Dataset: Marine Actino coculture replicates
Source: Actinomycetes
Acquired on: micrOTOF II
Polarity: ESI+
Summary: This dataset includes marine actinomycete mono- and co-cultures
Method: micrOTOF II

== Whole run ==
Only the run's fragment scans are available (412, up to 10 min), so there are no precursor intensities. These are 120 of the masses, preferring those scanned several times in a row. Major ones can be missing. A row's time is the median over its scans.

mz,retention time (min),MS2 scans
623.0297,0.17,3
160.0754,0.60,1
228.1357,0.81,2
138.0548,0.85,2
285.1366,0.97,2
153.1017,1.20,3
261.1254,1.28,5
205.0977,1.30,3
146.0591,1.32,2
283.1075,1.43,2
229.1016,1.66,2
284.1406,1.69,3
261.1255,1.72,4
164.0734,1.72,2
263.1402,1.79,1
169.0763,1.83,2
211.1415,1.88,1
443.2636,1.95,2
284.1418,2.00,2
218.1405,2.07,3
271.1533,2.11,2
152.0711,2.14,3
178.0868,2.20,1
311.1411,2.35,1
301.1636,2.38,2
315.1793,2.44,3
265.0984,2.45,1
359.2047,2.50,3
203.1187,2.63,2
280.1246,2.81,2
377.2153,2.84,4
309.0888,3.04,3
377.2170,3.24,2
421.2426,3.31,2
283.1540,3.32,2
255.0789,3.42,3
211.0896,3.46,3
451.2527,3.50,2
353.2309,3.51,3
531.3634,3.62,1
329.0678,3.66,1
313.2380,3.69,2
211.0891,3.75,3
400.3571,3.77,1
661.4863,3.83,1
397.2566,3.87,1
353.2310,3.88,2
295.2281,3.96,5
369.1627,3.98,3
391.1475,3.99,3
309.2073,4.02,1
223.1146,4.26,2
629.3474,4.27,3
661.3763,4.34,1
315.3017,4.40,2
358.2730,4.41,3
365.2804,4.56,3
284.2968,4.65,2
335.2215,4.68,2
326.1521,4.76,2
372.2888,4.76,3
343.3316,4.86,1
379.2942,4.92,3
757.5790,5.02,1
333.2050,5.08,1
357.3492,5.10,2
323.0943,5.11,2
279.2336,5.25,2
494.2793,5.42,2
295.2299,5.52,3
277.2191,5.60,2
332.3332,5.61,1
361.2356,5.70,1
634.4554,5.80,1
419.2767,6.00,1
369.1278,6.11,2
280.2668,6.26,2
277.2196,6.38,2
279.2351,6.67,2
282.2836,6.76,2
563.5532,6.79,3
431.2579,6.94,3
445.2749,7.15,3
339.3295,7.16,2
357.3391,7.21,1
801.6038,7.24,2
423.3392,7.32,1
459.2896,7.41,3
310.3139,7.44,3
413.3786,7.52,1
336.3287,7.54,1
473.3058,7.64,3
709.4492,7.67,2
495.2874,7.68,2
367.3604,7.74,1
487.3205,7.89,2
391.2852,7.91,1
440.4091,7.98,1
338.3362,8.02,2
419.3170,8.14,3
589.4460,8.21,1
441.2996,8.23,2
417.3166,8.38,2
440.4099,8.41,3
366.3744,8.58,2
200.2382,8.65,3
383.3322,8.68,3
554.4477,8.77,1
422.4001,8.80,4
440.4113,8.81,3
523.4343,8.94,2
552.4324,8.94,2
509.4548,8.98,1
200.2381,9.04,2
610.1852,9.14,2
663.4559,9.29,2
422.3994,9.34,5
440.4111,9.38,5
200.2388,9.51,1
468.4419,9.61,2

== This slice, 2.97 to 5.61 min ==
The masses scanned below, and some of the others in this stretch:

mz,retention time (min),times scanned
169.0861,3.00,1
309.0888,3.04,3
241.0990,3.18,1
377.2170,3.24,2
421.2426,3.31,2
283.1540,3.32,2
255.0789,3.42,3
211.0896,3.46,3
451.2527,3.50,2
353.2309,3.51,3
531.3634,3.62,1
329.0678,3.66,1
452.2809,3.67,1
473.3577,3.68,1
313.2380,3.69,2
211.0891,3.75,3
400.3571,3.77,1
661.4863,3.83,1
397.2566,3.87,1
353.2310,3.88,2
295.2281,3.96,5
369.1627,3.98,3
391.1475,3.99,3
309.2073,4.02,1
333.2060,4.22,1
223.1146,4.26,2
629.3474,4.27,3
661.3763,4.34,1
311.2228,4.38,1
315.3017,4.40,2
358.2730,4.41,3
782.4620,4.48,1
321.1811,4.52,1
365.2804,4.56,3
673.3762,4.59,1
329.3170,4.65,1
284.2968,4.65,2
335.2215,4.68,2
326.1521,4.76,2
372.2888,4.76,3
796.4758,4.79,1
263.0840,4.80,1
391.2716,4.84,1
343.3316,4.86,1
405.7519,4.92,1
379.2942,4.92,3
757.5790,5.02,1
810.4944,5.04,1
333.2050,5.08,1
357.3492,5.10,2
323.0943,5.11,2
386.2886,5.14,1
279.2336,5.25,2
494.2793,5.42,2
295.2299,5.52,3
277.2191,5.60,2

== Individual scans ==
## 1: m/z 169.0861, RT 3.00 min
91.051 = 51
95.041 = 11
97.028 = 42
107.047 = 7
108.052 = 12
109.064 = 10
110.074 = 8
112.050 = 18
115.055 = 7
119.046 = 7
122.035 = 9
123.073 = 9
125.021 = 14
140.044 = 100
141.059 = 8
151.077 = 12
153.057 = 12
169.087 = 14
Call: Best ion formula, uncertain: C9H13O3+. Much of the strong signal is not assigned to this ion.

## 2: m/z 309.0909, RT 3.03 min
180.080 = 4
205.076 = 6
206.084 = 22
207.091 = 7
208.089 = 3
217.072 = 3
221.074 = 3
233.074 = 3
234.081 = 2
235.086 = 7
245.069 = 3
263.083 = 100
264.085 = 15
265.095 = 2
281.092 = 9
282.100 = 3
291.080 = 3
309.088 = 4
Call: Likely Flazin, O=C(O)c1cc2c([nH]c3ccccc32)c(-c2ccc(CO)o2)n1 (C17H12N2O4, [M+H]+). This scan alone may not settle the call. Estimated probability 0.72.
Chance of each structure for C17H12N2O4 [M+H]+:
  Flazin, O=C(O)c1cc2c([nH]c3ccccc32)c(-c2ccc(CO)o2)n1 (72%)
  other (28%)
Fragment ions:
  180.080: C13H10N+ (loss of C4H3NO4)
  205.076: C14H9N2+ (loss of C3H4O4)
  207.091: C14H11N2+ (loss of C3H2O4)
  235.086: C15H11N2O+ (loss of C2H2O3)
  263.083: C16H11N2O2+ (loss of CH2O2)
  281.092: C16H13N2O3+ (loss of CO)
  309.088: C17H13N2O4+ (precursor)

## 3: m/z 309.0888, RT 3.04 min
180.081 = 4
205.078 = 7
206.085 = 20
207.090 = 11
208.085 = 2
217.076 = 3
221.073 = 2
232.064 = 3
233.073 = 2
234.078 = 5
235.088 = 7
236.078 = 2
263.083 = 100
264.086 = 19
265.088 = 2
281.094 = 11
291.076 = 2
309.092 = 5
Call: Likely Flazin, O=C(O)c1cc2c([nH]c3ccccc32)c(-c2ccc(CO)o2)n1 (C17H12N2O4, [M+H]+). This scan alone may not settle the call. Estimated probability 0.77.
Chance of each structure for C17H12N2O4 [M+H]+:
  Flazin, O=C(O)c1cc2c([nH]c3ccccc32)c(-c2ccc(CO)o2)n1 (77%)
  other (23%)
Fragment ions:
  205.078: C14H9N2+ (loss of C3H4O4)
  207.090: C14H11N2+ (loss of C3H2O4)
  235.088: C15H11N2O+ (loss of C2H2O3)
  263.083: C16H11N2O2+ (loss of CH2O2)
  281.094: C16H13N2O3+ (loss of CO)

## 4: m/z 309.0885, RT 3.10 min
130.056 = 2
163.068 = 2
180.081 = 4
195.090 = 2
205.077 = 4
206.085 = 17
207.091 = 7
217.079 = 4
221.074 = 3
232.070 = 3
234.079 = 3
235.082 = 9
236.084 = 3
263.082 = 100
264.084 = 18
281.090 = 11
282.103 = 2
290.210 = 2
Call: Likely Flazin, O=C(O)c1cc2c([nH]c3ccccc32)c(-c2ccc(CO)o2)n1 (C17H12N2O4, [M+H]+). Estimated probability 0.79. Class: Harmala alkaloids.
Chance of each structure for C17H12N2O4 [M+H]+:
  Flazin, O=C(O)c1cc2c([nH]c3ccccc32)c(-c2ccc(CO)o2)n1 (79%)
  other (21%)
Fragment ions:
  263.082: C16H11N2O2+ (loss of CH2O2)
  281.090: C16H13N2O3+ (loss of CO)

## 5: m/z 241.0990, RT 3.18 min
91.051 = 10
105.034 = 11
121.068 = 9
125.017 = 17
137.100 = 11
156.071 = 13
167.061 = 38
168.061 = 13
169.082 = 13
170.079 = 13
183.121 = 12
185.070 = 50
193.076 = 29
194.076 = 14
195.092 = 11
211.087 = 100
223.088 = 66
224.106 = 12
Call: Best ion formula, uncertain: C14H13N2O2+. Estimated probability 0.66.
Chance of each structure for C14H12N2O2 [M+H]+:
  CCOC(=O)c1cc2c(cn1)[nH]c1ccccc12 (17%)
  other (83%)
Fragment ions:
  91.051: C2H7N2O2+ (loss of C12H6)
  105.034: C7H5O+ (loss of C7H8N2O)
  167.061: C11H7N2+ (loss of C3H6O2)
  185.070: C11H9N2O+ (loss of C3H4O)
  193.076: C13H9N2+ (loss of CH4O2)
  195.092: C13H11N2+ (loss of CH2O2)
  211.087: C13H11N2O+ (loss of CH2O)
  223.088: C14H11N2O+ (loss of H2O)

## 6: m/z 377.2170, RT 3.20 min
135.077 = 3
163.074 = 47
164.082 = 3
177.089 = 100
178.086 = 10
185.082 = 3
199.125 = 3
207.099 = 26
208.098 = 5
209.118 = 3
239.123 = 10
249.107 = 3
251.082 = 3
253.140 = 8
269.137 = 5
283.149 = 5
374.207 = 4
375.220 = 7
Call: Likely COCN(CO)c1nc(N(COC)COC)nc(N(COC)COC)n1 (C14H28N6O6, [M+H]+). Estimated probability 0.82.
Chance of each structure for C14H28N6O6 [M+H]+:
  COCN(CO)c1nc(N(COC)COC)nc(N(COC)COC)n1 (82%)
  COCN(COC)c1nc(N(COC)COC)nc(N(COC)OC)n1 (3%)
  other (15%)
Fragment ions:
  178.086: C10H12NO2+
  208.098: C11H14NO3+
  239.123: C8H19N2O6+ (loss of C6H10N4)
  253.140: C9H21N2O6+ (loss of C5H8N4)
  283.149: C11H19N6O3+

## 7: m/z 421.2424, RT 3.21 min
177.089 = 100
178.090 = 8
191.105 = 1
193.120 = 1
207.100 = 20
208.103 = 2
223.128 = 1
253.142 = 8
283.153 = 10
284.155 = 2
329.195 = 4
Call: Likely COCOCN(COC)c1nc(N(COC)COC)nc(N(COC)COC)n1 (C16H32N6O7, [M+H]+). Estimated probability 0.75.
Chance of each structure for C16H32N6O7 [M+H]+:
  COCOCN(COC)c1nc(N(COC)COC)nc(N(COC)COC)n1 (75%)
  other (25%)
Fragment ions:
  329.195: C13H25N6O4+ (loss of C3H8O3)

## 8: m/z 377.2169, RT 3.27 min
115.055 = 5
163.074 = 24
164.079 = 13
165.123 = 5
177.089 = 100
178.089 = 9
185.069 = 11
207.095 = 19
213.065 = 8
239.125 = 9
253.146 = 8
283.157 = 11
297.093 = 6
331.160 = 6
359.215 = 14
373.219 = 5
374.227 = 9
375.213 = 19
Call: Likely COCN(CO)c1nc(N(COC)COC)nc(N(COC)COC)n1 (C14H28N6O6, [M+H]+). Estimated probability 0.85.
Chance of each structure for C14H28N6O6 [M+H]+:
  COCN(CO)c1nc(N(COC)COC)nc(N(COC)COC)n1 (85%)
  other (15%)
Fragment ions:
  115.055: C9H7+
  165.123: C6H17N2O3+
  239.125: C8H19N2O6+ (loss of C6H10N4)
  331.160: C13H23N4O6+ (loss of CH6N2)

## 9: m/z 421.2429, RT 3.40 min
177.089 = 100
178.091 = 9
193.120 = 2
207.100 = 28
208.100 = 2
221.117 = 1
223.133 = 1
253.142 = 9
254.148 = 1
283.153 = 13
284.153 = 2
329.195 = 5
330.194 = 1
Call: Likely COCOCN(COC)c1nc(N(COC)COC)nc(N(COC)COC)n1 (C16H32N6O7, [M+H]+). Estimated probability 0.75.
Chance of each structure for C16H32N6O7 [M+H]+:
  COCOCN(COC)c1nc(N(COC)COC)nc(N(COC)COC)n1 (75%)
  other (25%)
Fragment ions:
  329.195: C13H25N6O4+ (loss of C3H8O3)

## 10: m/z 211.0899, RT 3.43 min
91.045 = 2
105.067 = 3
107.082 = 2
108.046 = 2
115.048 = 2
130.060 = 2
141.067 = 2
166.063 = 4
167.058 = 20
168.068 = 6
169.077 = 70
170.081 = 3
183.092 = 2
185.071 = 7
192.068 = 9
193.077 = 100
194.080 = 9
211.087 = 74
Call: [M+H]+ of C13H10N2O; best candidate, uncertain: 1-acetyl beta carboline, CC(=O)c1nccc2c1[nH]c1ccccc12. Estimated probability 0.55.
Chance of each structure for C13H10N2O [M+H]+:
  1-acetyl beta carboline, CC(=O)c1nccc2c1[nH]c1ccccc12 (55%)
  1-(9H-pyrido[3,4-b]indol-3-yl)ethanone, CC(=O)c1cc2c(cn1)[nH]c1ccccc12 (4%)
  other (41%)
Fragment ions:
  166.063: C12H8N+ (loss of CH3NO)
  169.077: C11H9N2+ (loss of C2H2O)
  185.071: C11H9N2O+ (loss of C2H2)
  193.077: C13H9N2+ (loss of H2O)
  211.087: C13H11N2O+ (precursor)

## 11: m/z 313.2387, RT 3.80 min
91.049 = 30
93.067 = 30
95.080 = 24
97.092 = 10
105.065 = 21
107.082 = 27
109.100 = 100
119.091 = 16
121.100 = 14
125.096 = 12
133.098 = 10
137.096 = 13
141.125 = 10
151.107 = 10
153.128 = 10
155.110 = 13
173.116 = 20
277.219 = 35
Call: Best ion formula, uncertain: C18H33O4+. Estimated probability 0.66.
Fragment ions:
  109.100: C8H13+
  121.100: C9H13+ (loss of C9H20O4)
  125.096: C8H13O+ (loss of C10H20O3)
  137.096: C9H13O+ (loss of C9H20O3)
  153.128: C10H17O+ (loss of C8H16O3)
  173.116: C9H17O3+ (loss of C9H16O)
  277.219: C18H29O2+ (loss of 2 H2O)

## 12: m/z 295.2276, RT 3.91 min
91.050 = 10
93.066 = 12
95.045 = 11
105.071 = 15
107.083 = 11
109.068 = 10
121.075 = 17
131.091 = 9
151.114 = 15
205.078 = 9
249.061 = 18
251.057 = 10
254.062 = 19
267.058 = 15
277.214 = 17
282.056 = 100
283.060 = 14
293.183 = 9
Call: Best ion formula, uncertain: C18H31O3+. Much of the strong signal is not assigned to this ion.

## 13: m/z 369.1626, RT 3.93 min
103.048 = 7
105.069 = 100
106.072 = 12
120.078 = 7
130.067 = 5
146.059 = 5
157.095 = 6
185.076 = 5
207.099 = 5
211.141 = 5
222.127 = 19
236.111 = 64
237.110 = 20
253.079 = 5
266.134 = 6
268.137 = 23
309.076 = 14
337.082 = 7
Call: [M+H]+ of C24H20N2O2; best candidate, uncertain: O=C1c2ccccc2CN1Cc1cccc(CN2Cc3ccccc3C2=O)c1. This scan alone may not settle the call. Estimated probability 0.68.
Chance of each structure for C24H20N2O2 [M+H]+:
  O=C1c2ccccc2CN1Cc1cccc(CN2Cc3ccccc3C2=O)c1 (68%)
  other (32%)
Fragment ions:
  105.069: C8H9+
  146.059: C9H8NO+
  222.127: C16H16N+ (loss of C8H5NO2)

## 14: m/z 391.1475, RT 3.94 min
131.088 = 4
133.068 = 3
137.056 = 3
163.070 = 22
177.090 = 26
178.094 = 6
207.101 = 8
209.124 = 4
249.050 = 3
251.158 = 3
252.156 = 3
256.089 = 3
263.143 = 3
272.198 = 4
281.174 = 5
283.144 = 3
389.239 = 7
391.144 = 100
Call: Appears at about the same time as scan 13, and the two masses fit one molecule, C24H20N2O2, as [M+H]+ there and [M+Na]+ here. That would make the ion C24H20N2NaO2+.

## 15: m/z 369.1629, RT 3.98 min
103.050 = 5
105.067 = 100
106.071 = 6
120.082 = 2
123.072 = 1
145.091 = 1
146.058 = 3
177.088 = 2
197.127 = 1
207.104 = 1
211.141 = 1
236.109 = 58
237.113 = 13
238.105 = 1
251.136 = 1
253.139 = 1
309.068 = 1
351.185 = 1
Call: Best ion formula, uncertain: C24H21N2O2+. Estimated probability 0.54.
Chance of each structure for C24H20N2O2 [M+H]+:
  O=C1c2ccccc2CN1Cc1cccc(CN2Cc3ccccc3C2=O)c1 (33%)
  other (67%)
Fragment ions:
  103.050: C3H7N2O2+
  105.067: C3H9N2O2+
  236.109: C16H14NO+ (loss of C8H7NO)

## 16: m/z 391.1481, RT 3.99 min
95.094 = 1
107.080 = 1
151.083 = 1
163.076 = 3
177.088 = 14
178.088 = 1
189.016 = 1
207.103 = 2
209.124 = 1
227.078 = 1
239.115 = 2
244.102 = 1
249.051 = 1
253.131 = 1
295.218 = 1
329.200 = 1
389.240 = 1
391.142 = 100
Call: Elutes with scan 13, and the two masses fit one molecule, C24H20N2O2, as [M+H]+ there and [M+Na]+ here. The ion is then C24H20N2NaO2+.

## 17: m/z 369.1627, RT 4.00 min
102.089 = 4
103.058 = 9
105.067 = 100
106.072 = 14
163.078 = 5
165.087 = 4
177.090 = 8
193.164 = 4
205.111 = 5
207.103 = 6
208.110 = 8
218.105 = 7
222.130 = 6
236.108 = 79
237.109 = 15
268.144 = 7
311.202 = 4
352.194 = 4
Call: Likely O=C1c2ccccc2CN1Cc1cccc(CN2Cc3ccccc3C2=O)c1 (C24H20N2O2, [M+H]+). Estimated probability 0.73.
Chance of each structure for C24H20N2O2 [M+H]+:
  O=C1c2ccccc2CN1Cc1cccc(CN2Cc3ccccc3C2=O)c1 (73%)
  other (27%)
Fragment ions:
  105.067: C3H9N2O2+
  177.090: C11H13O2+ (loss of C13H8N2)
  208.110: C15H14N+ (loss of C9H7NO2)
  222.130: C16H16N+ (loss of C8H5NO2)
  236.108: C16H14NO+ (loss of C8H7NO)

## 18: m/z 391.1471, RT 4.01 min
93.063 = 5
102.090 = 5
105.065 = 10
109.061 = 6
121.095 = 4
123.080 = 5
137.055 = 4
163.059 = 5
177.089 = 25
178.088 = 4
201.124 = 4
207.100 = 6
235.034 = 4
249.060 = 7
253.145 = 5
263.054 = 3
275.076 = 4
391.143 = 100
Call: Comes out with scan 17, and together they fit one molecule, C24H20N2O2, as [M+H]+ there and [M+Na]+ here. That would make the ion C24H20N2NaO2+.

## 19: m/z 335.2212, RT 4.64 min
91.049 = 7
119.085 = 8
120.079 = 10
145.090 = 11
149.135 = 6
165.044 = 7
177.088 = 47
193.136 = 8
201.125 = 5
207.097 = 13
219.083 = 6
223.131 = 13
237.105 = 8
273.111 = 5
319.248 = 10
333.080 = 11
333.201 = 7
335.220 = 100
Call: Best ion formula, uncertain: C20H31O4+. This scan alone may not settle the call.

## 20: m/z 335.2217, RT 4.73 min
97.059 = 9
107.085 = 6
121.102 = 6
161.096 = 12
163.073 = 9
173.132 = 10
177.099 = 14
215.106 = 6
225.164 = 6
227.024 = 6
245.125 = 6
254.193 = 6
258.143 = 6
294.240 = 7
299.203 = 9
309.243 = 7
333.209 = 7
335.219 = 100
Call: Best ion formula, uncertain: C20H31O4+.

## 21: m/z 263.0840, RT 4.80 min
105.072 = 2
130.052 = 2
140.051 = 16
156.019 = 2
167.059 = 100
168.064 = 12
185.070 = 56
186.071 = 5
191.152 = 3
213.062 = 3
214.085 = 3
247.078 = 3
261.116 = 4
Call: [M+H]+ of C16H10N2O2; best candidate, uncertain: furan-2-yl(9H-pyrido[3,4-b]indol-1-yl)methanone, O=C(c1ccco1)c1nccc2c1[nH]c1ccccc12. Estimated probability 0.66.
Chance of each structure for C16H10N2O2 [M+H]+:
  furan-2-yl(9H-pyrido[3,4-b]indol-1-yl)methanone, O=C(c1ccco1)c1nccc2c1[nH]c1ccccc12 (66%)
  furan-2-yl(pyrrolo[1,2-a]quinoxalin-4-yl)methanone, O=C(c1ccco1)c1nc2ccccc2n2cccc12 (3%)
  other (31%)
Fragment ions:
  140.051: C10H6N+ (loss of C6H5NO2)
  167.059: C11H7N2+ (loss of C5H4O2)

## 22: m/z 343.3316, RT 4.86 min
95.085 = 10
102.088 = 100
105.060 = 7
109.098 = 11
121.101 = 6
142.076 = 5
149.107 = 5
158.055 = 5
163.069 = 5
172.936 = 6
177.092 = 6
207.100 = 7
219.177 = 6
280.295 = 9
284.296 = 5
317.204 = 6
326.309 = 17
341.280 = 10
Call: Best ion formula, uncertain: C20H43N2O2+. Much of the strong signal is not assigned to this ion.

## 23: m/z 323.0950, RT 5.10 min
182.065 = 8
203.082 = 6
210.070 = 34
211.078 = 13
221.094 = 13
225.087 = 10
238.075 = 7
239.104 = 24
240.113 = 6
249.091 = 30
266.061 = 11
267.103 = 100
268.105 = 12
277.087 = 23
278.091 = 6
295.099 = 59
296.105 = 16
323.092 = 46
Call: Best ion formula, uncertain: C19H15O5+. Estimated probability 0.73.
Fragment ions:
  221.094: C16H13O+ (loss of C3H2O4)
  239.104: C16H15O2+ (loss of C3O3)
  249.091: C17H13O2+ (loss of C2H2O3)
  267.103: C17H15O3+ (loss of C2O2)
  277.087: C18H13O3+ (loss of CH2O2)
  295.099: C18H15O4+ (loss of CO)
  323.092: C19H15O5+ (precursor)

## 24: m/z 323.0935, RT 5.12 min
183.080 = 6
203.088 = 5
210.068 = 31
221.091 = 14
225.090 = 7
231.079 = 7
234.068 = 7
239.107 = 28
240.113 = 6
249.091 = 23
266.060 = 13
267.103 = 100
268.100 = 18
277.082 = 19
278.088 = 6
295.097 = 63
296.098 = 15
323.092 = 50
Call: Best ion formula, uncertain: C19H15O5+. Estimated probability 0.73.
Fragment ions:
  183.080: C13H11O+ (loss of C6H4O4)
  225.090: C15H13O2+ (loss of C4H2O3)
  231.079: C17H11O+ (loss of C2H4O4)
  239.107: C16H15O2+ (loss of C3O3)
  249.091: C17H13O2+ (loss of C2H2O3)
  267.103: C17H15O3+ (loss of C2O2)
  295.097: C18H15O4+ (loss of CO)
  323.092: C19H15O5+ (precursor)

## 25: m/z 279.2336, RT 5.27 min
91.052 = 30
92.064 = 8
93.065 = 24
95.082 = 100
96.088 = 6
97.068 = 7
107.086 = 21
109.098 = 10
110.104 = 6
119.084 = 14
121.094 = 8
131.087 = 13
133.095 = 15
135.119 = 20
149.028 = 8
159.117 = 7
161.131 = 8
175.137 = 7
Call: Best ion formula, uncertain: C18H31O2+. Much of the strong signal is not assigned to this ion.

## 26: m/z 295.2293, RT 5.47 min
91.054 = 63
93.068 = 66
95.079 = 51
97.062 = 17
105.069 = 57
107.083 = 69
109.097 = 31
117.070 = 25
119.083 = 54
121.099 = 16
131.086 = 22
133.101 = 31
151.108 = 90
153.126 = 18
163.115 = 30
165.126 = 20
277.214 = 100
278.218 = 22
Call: Composition C18H31O3+; not identified further. Much of the strong signal is not assigned to this ion.

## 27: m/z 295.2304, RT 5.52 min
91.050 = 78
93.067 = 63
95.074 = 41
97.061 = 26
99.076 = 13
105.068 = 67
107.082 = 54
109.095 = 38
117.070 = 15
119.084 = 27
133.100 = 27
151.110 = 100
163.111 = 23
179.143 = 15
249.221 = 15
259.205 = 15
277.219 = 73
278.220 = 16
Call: Composition C18H31O3+; not identified further. This scan alone may not settle the call. Much of the strong signal is not assigned to this ion.

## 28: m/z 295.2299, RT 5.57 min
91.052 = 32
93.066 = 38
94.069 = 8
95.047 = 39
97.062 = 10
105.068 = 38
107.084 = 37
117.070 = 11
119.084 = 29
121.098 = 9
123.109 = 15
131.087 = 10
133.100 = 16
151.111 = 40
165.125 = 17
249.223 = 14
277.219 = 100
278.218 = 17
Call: Best ion formula, uncertain: C18H31O3+. Estimated probability 0.55.
Chance of each structure for C18H30O3 [M+H]+:
  OPC-8, CCC=CCC1C(=O)CCC1CCCCCCCC(=O)O (32%)
  other (68%)
Fragment ions:
  107.084: C8H11+ (loss of C10H20O3)
  117.070: C9H9+
  119.084: C9H11+ (loss of C9H20O3)
  131.087: C10H11+
  133.100: C10H13+ (loss of C8H18O3)
  151.111: C10H15O+ (loss of C8H16O2)
  249.223: C17H29O+ (loss of CH2O2)
  277.219: C18H29O2+ (loss of H2O)

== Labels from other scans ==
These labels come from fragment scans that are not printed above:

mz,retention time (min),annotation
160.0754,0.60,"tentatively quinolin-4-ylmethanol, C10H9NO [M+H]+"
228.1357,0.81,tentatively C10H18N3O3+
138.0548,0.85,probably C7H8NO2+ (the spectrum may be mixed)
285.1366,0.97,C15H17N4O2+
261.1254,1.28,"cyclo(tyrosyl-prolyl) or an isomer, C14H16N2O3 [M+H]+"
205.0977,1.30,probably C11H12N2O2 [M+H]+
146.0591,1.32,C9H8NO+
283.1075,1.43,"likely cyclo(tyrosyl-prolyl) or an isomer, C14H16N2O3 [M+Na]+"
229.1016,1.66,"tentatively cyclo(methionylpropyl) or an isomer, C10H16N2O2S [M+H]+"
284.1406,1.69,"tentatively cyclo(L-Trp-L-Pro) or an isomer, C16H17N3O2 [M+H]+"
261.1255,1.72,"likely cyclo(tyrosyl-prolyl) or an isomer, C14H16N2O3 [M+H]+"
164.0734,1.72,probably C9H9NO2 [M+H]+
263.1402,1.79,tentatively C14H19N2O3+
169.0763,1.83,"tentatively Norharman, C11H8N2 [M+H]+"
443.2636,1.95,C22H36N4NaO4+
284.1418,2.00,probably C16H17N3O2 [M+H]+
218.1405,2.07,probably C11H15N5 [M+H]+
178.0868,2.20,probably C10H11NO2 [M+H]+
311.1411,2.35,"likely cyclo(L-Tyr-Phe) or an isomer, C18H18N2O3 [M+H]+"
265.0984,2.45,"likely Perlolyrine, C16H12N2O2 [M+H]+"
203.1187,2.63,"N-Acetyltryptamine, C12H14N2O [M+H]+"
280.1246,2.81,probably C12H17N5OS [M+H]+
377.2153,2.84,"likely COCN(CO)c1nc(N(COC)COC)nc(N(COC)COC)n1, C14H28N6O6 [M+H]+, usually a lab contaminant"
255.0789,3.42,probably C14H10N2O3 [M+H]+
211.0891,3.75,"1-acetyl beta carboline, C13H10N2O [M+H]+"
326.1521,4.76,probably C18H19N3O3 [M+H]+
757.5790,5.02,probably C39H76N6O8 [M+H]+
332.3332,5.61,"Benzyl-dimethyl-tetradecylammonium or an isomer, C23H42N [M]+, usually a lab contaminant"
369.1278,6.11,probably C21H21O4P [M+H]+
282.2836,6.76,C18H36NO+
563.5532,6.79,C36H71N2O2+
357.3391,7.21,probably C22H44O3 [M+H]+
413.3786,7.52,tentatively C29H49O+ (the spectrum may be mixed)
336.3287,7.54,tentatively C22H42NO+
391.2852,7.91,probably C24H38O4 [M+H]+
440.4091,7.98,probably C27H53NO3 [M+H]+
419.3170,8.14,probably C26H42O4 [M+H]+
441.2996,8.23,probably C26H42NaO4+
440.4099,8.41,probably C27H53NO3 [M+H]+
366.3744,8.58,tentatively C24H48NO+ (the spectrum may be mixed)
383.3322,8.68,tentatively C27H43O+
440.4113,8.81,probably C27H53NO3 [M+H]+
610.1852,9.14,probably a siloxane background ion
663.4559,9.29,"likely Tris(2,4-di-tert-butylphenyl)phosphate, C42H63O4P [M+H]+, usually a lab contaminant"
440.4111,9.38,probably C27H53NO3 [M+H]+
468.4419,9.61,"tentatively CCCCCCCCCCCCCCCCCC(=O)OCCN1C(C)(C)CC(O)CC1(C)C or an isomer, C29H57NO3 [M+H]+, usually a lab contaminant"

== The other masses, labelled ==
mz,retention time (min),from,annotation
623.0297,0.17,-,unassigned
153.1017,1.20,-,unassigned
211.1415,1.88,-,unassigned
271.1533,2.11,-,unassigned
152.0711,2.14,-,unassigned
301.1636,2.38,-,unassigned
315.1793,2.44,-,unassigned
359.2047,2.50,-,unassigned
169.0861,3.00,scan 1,tentatively C9H13O3+ (the spectrum may be mixed)
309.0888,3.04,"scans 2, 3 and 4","likely Flazin, C17H12N2O4 [M+H]+"
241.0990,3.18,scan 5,tentatively C14H13N2O2+
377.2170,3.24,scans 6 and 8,"likely COCN(CO)c1nc(N(COC)COC)nc(N(COC)COC)n1, C14H28N6O6 [M+H]+, usually a lab contaminant"
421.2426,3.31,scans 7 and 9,"likely COCOCN(COC)c1nc(N(COC)COC)nc(N(COC)COC)n1, C16H32N6O7 [M+H]+, usually a lab contaminant"
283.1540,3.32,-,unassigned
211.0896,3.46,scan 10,"tentatively 1-acetyl beta carboline, C13H10N2O [M+H]+"
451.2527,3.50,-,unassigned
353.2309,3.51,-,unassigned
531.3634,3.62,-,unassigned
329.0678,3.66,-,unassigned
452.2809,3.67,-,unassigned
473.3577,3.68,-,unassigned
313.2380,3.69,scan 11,tentatively C18H33O4+
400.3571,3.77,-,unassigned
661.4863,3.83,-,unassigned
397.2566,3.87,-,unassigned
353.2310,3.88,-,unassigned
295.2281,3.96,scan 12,tentatively C18H31O3+ (the spectrum may be mixed)
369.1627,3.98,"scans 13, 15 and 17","likely O=C1c2ccccc2CN1Cc1cccc(CN2Cc3ccccc3C2=O)c1, C24H20N2O2 [M+H]+"
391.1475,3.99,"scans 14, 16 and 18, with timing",probably [M+Na]+ of the molecule that gives 369.1627 (likely O=C1c2ccccc2CN1Cc1cccc(CN2Cc3ccccc3C2=O)c1)
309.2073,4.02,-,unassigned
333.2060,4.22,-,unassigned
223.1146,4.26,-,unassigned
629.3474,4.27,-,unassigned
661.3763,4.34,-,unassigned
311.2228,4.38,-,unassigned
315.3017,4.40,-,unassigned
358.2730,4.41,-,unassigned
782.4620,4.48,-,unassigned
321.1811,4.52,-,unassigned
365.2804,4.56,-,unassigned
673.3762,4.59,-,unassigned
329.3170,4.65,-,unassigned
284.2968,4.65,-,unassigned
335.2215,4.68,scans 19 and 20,tentatively C20H31O4+
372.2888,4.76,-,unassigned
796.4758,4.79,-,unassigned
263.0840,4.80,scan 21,"tentatively furan-2-yl(9H-pyrido[3,4-b]indol-1-yl)methanone, C16H10N2O2 [M+H]+"
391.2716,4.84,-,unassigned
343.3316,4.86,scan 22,tentatively C20H43N2O2+ (the spectrum may be mixed)
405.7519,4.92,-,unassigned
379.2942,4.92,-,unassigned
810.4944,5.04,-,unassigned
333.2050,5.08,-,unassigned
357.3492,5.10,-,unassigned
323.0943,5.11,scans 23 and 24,tentatively C19H15O5+
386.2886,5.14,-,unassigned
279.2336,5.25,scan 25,tentatively C18H31O2+ (the spectrum may be mixed)
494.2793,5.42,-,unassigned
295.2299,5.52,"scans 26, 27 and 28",probably C18H31O3+ (the spectrum may be mixed)
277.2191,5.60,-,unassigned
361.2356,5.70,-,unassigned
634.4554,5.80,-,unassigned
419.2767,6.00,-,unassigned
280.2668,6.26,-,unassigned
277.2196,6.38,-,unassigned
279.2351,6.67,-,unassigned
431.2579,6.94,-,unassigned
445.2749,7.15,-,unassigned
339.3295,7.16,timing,probably [M+H-H2O]+ of the molecule that gives 357.3391 (C22H44O3)
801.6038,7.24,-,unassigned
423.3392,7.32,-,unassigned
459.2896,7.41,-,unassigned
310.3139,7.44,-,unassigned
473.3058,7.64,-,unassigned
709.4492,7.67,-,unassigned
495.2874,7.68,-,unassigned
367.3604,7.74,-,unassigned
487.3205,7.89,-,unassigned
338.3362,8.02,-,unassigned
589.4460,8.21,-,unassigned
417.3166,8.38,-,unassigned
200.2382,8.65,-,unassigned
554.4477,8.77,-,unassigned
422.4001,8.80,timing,probably [M+H-H2O]+ of the molecule that gives 440.4113 (C27H53NO3)
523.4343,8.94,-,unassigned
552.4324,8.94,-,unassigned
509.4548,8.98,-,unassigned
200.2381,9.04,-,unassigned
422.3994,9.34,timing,probably [M+H-H2O]+ of the molecule that gives 440.4111 (C27H53NO3)
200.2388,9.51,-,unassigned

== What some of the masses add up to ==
- At 3.98 min, 2 masses probably come from one molecule, likely O=C1c2ccccc2CN1Cc1cccc(CN2Cc3ccccc3C2=O)c1 (C24H20N2O2): 369.1627 [M+H]+ and 391.1475 [M+Na]+.
- At 7.21 min, 2 masses probably come from one molecule, C22H44O3: 357.3391 [M+H]+ and 339.3295 [M+H-H2O]+.
- At 8.81 min, 2 masses probably come from one molecule, C27H53NO3: 440.4113 [M+H]+ and 422.4001 [M+H-H2O]+.
- At 9.38 min, 2 masses probably come from one molecule, C27H53NO3: 440.4111 [M+H]+ and 422.3994 [M+H-H2O]+.